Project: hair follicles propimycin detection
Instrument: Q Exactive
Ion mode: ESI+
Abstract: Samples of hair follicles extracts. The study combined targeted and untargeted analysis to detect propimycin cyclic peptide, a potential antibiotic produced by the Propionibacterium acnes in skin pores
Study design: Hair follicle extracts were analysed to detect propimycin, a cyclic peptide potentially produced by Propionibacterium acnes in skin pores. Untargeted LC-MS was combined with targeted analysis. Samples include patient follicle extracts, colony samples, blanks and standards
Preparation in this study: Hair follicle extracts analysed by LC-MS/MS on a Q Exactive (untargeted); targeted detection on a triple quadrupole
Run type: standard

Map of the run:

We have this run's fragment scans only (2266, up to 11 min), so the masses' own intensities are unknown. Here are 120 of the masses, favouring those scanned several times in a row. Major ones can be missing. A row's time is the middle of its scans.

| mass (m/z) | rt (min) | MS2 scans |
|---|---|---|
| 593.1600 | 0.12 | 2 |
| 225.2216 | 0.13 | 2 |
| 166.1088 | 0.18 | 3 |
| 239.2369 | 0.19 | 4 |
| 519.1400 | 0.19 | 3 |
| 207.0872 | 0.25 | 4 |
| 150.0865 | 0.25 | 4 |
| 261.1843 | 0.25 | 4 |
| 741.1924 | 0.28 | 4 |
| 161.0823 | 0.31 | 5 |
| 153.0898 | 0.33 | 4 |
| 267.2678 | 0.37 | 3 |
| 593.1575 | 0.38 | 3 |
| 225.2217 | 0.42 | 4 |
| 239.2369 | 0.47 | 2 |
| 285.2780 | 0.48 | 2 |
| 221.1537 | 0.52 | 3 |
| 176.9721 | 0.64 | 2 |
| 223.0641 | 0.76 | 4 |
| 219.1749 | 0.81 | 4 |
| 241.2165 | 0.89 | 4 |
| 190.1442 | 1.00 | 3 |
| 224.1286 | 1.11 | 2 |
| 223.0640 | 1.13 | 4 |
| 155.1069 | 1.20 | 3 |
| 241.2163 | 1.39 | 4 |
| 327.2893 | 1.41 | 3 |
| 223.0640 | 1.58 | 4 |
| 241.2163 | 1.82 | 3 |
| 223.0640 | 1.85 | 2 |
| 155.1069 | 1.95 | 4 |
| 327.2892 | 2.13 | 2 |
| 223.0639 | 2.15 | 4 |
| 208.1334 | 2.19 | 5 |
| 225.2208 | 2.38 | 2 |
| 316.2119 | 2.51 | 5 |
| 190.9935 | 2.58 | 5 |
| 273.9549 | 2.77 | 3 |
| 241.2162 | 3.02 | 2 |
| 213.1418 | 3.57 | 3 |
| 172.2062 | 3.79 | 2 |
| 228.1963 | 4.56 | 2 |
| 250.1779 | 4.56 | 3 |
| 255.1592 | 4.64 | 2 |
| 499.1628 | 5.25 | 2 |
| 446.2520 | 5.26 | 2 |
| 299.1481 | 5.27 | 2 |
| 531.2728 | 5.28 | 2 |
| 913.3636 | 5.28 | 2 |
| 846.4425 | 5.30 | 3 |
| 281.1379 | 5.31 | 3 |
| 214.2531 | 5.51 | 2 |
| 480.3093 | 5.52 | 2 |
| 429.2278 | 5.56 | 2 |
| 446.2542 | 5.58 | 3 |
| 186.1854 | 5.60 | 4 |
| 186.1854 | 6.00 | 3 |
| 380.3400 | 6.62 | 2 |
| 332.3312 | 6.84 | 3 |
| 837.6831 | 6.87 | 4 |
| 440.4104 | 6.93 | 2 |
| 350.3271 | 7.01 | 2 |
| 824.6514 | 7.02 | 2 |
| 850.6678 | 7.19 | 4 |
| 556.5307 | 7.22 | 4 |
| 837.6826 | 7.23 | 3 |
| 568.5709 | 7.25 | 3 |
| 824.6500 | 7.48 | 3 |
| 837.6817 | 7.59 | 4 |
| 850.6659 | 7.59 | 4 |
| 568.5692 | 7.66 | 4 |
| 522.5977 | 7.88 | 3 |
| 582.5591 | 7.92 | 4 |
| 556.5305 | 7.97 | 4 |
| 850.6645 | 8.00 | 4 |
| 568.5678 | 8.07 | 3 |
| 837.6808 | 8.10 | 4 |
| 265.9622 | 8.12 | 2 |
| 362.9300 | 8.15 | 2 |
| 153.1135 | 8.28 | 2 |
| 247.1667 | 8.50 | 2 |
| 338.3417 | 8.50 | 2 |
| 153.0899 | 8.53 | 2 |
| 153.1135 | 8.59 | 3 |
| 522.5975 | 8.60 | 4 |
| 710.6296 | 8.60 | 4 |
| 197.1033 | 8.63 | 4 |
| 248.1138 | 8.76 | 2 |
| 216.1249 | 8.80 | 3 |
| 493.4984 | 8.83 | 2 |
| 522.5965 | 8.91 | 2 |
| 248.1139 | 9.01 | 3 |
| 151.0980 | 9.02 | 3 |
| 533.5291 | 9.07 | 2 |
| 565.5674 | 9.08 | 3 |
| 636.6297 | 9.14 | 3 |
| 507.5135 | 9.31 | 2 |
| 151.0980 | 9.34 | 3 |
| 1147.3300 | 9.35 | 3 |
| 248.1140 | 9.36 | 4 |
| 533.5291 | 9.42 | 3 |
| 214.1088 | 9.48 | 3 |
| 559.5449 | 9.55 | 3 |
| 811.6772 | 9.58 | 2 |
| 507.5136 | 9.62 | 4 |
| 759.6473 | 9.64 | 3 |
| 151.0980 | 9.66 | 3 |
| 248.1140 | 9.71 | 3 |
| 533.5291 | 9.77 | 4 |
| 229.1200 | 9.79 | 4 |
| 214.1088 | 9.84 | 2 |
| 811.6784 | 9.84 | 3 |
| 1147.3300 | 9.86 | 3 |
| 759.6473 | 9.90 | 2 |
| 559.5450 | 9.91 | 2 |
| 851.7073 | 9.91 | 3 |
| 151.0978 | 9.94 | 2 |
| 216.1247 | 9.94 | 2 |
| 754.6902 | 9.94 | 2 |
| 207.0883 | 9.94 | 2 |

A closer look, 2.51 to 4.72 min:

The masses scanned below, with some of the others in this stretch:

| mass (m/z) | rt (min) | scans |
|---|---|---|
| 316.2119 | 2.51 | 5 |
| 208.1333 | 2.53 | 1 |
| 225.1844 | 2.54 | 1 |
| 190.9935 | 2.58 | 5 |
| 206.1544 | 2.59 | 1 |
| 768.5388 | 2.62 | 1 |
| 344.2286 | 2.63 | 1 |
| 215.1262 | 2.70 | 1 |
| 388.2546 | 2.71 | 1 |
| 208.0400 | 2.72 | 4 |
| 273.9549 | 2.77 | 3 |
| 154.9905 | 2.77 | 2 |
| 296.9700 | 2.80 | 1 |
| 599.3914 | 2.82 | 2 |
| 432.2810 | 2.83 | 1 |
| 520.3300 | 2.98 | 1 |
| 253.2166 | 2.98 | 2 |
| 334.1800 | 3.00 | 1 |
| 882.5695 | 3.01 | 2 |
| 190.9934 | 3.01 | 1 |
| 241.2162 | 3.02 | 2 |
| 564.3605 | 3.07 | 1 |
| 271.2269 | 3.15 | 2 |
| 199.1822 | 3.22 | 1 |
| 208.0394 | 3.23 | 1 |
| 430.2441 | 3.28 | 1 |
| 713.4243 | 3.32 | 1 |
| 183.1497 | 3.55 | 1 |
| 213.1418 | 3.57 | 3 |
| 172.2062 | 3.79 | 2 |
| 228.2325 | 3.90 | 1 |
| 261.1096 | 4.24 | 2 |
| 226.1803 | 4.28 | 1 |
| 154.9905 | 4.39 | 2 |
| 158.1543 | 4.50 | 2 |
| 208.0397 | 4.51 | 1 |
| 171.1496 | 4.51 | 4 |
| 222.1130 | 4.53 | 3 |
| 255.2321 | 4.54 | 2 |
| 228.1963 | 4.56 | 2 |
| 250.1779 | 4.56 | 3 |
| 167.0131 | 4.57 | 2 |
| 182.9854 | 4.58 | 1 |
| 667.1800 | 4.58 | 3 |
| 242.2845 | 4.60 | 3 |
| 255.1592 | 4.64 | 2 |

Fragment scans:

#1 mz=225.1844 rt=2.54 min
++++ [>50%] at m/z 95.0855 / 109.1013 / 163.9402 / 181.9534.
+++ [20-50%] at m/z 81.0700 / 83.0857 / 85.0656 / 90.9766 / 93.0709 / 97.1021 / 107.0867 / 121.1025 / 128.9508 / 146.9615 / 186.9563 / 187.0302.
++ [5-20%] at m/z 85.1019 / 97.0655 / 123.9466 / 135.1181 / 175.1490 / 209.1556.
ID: Tentative composition C14H25O2+. Confidence 0.82.

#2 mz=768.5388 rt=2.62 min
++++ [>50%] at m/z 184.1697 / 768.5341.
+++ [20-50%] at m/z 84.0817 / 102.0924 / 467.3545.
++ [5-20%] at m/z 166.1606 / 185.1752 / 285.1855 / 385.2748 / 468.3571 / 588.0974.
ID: Fragments with one fitting formula: 102.0924 C5H12NO+, 84.0817 C5H10N+. Commonly read as 84.0817 (lysine or pipecolate immonium), though other structures fit.

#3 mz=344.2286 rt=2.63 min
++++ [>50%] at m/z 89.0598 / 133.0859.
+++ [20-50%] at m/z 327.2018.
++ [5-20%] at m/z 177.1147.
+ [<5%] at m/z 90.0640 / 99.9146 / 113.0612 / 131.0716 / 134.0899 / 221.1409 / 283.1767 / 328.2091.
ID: heptaethylene glycol, OCCOCCOCCOCCOCCOCCOCCO; C14H30O8, [M+NH4]+. No standard was run. Confidence 0.96. Class: Organooxygen compounds.
Possible structures for C14H30O8 [M+NH4]+ (probability):
heptaethylene glycol, OCCOCCOCCOCCOCCOCCOCCO (0.96)
something else (0.04)

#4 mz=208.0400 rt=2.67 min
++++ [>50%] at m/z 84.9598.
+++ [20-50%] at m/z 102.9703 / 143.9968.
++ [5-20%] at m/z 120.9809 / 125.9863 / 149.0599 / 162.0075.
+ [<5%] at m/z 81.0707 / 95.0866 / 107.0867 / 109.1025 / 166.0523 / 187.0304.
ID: Probably not a sample metabolite as such: calcium adduct ion, CaC7H10N3O2+. Confidence 0.80.

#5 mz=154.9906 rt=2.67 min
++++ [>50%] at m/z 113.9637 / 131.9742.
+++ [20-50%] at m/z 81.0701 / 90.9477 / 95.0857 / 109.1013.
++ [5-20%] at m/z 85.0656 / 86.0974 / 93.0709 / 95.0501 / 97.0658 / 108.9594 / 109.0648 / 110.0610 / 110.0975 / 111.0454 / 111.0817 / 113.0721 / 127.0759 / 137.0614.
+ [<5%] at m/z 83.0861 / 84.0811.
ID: Probably not a sample metabolite as such: iron adduct ion, FeC4H7N2O+. Confidence 0.92.

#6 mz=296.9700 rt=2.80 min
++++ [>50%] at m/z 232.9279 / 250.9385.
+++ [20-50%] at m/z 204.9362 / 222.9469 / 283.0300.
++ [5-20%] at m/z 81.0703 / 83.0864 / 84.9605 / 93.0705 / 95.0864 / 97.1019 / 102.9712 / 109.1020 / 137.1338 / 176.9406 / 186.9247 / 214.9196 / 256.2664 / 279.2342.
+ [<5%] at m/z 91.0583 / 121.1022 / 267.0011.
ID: Reads as inorganic or metal-containing ion. Confidence 0.80.

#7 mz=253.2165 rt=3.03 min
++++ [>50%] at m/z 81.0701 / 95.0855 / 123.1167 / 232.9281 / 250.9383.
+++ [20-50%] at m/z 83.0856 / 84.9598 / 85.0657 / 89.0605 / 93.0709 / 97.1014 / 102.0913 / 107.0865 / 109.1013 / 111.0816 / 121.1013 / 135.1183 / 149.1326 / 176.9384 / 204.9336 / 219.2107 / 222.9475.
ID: The ion is C16H29O2+. Confidence 1.00.

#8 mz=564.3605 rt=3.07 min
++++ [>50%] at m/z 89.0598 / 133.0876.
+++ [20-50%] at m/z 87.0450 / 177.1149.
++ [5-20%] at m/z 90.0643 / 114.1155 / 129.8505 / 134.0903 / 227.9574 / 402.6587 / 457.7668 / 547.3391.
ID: The ion is C24H54NO13+. Confidence 1.00. Class: Organooxygen compounds.

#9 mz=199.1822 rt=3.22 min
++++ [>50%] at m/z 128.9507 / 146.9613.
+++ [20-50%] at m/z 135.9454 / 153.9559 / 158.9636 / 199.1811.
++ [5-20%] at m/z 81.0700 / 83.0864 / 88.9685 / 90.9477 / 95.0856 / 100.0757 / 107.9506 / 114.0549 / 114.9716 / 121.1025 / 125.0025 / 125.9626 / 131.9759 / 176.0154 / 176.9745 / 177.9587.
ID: Tentative composition C11H23N2O+. This spectrum alone may not be enough to confirm it. Some main peaks are unassigned, so the spectrum may be mixed.

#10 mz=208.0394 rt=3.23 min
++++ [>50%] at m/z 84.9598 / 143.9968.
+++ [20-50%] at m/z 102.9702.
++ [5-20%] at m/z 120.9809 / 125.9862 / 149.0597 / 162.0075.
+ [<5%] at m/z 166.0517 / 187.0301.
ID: Probably not a sample metabolite as such: calcium adduct ion, CaC7H10N3O2+. Confidence 0.80.

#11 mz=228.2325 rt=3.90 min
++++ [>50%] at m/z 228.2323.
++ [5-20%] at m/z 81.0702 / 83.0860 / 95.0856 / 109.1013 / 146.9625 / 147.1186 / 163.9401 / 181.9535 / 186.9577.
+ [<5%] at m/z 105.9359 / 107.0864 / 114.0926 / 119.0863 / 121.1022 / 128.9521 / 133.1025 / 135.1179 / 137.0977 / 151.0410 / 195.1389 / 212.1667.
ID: Tentative composition C14H30NO+. This scan alone may not settle the call.

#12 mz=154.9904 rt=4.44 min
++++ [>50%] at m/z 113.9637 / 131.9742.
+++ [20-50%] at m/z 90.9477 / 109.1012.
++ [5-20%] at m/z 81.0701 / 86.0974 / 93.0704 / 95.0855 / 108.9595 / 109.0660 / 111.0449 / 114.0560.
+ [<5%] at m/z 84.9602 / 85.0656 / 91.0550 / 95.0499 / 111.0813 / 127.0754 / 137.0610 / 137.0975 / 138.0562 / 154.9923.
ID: Probably not a sample metabolite as such: iron adduct ion, FeC4H7N2O+. Confidence 0.92.

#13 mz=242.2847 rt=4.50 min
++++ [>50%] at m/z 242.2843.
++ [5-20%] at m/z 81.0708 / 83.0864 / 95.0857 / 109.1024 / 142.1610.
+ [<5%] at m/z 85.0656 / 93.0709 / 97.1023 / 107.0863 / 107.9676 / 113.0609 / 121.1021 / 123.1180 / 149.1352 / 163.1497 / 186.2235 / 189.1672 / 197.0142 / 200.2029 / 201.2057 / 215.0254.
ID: The ion is C16H36N+. This scan alone may not settle the call.

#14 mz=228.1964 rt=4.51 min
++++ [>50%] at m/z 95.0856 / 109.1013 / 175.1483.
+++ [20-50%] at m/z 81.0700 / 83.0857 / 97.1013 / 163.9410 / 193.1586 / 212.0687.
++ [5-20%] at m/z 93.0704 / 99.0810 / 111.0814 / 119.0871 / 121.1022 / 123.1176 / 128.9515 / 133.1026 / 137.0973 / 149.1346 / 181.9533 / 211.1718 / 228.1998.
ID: The ion is C13H26NO2+. Confidence 1.00. Class: Fatty Acyls.

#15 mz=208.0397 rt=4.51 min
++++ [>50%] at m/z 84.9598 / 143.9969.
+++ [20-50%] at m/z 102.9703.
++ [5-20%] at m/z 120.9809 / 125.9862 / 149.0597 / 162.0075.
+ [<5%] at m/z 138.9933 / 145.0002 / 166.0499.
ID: Probably not a sample metabolite as such: calcium adduct ion, CaC7H10N3O2+. Confidence 0.80.

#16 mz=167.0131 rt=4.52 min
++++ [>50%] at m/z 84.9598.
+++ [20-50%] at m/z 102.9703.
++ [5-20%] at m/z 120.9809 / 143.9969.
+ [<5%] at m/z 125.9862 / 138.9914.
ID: Reads as inorganic or metal-containing ion. Confidence 0.80.

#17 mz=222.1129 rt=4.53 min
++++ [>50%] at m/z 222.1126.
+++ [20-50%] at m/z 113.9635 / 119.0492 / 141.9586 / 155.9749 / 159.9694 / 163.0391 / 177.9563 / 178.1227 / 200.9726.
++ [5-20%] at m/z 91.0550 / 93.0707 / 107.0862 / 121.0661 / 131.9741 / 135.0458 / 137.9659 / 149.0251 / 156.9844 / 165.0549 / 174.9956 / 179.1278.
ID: The ion is C12H16NO3+. Some main peaks are unassigned, so the spectrum may be mixed.

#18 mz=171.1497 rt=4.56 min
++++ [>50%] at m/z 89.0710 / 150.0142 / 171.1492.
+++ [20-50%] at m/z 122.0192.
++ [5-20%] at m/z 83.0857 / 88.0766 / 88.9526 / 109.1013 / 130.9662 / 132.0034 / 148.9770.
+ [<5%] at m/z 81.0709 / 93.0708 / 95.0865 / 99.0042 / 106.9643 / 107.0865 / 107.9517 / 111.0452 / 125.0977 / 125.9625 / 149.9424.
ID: Tentative composition C9H19N2O+. This spectrum alone may not be enough to confirm it.

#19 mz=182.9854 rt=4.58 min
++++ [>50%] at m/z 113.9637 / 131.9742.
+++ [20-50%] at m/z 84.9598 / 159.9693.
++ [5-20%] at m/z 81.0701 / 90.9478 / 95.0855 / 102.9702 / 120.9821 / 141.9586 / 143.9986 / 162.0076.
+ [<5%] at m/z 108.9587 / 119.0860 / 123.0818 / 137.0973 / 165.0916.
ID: Reads as inorganic or metal-containing ion. Confidence 0.80.

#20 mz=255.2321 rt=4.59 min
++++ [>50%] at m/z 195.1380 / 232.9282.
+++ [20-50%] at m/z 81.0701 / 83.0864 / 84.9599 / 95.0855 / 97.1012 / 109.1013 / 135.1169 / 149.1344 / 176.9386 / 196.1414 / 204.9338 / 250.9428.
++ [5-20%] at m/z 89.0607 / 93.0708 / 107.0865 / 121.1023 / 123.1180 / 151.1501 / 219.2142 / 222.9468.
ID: The ion is C16H31O2+. Some main peaks are unassigned, so the spectrum may be mixed.

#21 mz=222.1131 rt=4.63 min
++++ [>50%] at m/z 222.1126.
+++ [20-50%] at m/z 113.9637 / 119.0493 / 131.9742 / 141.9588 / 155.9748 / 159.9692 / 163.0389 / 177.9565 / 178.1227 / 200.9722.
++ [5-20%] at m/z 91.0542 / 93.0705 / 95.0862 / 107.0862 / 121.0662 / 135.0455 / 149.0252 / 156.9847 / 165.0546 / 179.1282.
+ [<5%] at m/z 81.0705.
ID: Tentative composition C12H16NO3+. Some main peaks are unassigned, so the spectrum may be mixed.

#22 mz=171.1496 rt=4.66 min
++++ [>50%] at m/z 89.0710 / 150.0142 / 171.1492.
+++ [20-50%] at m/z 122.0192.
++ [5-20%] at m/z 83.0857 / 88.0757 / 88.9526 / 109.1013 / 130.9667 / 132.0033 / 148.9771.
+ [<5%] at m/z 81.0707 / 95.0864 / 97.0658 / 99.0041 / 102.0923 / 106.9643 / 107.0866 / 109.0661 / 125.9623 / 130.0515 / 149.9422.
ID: Tentative composition C9H19N2O+. This spectrum alone may not be enough to confirm it.

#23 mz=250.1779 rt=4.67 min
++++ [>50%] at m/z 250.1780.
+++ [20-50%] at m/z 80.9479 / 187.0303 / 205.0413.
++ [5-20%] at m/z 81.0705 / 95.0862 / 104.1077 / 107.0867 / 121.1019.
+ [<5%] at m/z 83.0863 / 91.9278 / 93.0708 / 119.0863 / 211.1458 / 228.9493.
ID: The ion is C13H25NNaO2+. Another ion of the same compound would help confirm this.

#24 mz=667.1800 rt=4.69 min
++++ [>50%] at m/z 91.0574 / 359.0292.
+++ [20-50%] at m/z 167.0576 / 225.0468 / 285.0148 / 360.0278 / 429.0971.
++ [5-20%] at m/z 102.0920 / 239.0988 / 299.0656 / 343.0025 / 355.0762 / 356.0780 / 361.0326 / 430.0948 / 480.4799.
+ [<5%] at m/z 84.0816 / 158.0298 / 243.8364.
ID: Reads as siloxane background ion. Confidence 0.95.

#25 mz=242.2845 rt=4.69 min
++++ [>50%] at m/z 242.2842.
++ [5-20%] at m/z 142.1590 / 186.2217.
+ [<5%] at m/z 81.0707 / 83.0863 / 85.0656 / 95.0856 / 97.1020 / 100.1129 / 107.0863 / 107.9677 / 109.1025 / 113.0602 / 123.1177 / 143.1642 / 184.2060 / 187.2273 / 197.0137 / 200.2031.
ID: [M]+ of C16H36N, probably Tetrabutylammonium, CCCC[N+](CCCC)(CCCC)CCCC. Confidence 0.77. Class: Organonitrogen compounds.
Possible structures for C16H36N [M]+ (probability):
Tetrabutylammonium, CCCC[N+](CCCC)(CCCC)CCCC (0.77)
something else (0.23)

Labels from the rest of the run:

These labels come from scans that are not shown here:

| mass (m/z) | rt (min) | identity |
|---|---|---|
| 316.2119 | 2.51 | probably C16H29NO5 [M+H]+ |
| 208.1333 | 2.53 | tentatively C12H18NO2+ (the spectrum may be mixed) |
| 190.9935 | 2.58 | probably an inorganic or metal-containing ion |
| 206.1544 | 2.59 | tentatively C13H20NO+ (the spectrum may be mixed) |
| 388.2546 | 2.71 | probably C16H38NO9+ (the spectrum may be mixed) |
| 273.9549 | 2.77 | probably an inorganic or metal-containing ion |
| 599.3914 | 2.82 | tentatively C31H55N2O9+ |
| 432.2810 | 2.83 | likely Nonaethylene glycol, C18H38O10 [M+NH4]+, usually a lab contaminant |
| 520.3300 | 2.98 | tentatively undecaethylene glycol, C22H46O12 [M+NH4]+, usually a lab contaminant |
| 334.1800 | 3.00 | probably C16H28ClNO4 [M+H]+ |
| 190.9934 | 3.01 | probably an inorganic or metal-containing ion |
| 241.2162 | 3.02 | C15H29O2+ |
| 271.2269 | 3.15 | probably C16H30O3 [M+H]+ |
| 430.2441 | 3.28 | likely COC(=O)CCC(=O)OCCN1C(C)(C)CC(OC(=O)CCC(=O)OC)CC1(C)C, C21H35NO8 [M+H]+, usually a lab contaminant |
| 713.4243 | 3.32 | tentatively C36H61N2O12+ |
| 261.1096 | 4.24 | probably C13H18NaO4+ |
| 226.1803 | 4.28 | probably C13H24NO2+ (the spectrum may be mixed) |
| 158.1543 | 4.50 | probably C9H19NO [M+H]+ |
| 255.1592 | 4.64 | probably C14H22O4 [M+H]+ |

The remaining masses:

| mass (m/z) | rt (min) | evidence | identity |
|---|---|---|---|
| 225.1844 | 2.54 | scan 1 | tentatively C14H25O2+ |
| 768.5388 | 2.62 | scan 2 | unknown |
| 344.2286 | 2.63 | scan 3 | heptaethylene glycol, C14H30O8 [M+NH4]+, usually a lab contaminant |
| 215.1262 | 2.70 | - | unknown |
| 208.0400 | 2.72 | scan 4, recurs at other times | probably a calcium adduct ion (perhaps background, or a peak's tail) |
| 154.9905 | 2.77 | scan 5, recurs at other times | probably an iron adduct ion (perhaps background, or a peak's tail) |
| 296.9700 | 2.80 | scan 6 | probably an inorganic or metal-containing ion |
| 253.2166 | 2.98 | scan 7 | C16H29O2+ |
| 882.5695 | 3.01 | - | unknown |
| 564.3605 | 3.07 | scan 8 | C24H54NO13+ |
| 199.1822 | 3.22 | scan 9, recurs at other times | tentatively C11H23N2O+ (the spectrum may be mixed) (perhaps background, or a peak's tail) |
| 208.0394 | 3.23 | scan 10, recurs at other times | probably a calcium adduct ion (perhaps background, or a peak's tail) |
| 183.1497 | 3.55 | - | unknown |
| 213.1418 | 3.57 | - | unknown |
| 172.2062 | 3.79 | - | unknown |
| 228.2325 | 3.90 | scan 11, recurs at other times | tentatively C14H30NO+ (perhaps background, or a peak's tail) |
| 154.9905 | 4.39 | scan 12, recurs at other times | probably an iron adduct ion (perhaps background, or a peak's tail) |
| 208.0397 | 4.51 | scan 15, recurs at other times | probably a calcium adduct ion (perhaps background, or a peak's tail) |
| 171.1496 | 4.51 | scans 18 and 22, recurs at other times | tentatively C9H19N2O+ (perhaps background, or a peak's tail) |
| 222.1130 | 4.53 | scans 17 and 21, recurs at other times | probably C12H16NO3+ (the spectrum may be mixed) (perhaps background, or a peak's tail) |
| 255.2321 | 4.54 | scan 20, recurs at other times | probably C16H31O2+ (the spectrum may be mixed) (perhaps background, or a peak's tail) |
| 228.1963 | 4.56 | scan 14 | C13H26NO2+ |
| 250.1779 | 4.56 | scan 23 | probably C13H25NNaO2+ |
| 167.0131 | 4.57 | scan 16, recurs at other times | probably an inorganic or metal-containing ion (perhaps background, or a peak's tail) |
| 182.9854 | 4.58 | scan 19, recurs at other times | probably an inorganic or metal-containing ion (perhaps background, or a peak's tail) |
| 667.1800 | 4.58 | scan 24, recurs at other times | probably a siloxane background ion (perhaps background, or a peak's tail) |
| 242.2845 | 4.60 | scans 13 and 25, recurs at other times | likely Tetrabutylammonium, C16H36N [M]+, usually a lab contaminant (perhaps background, or a peak's tail) |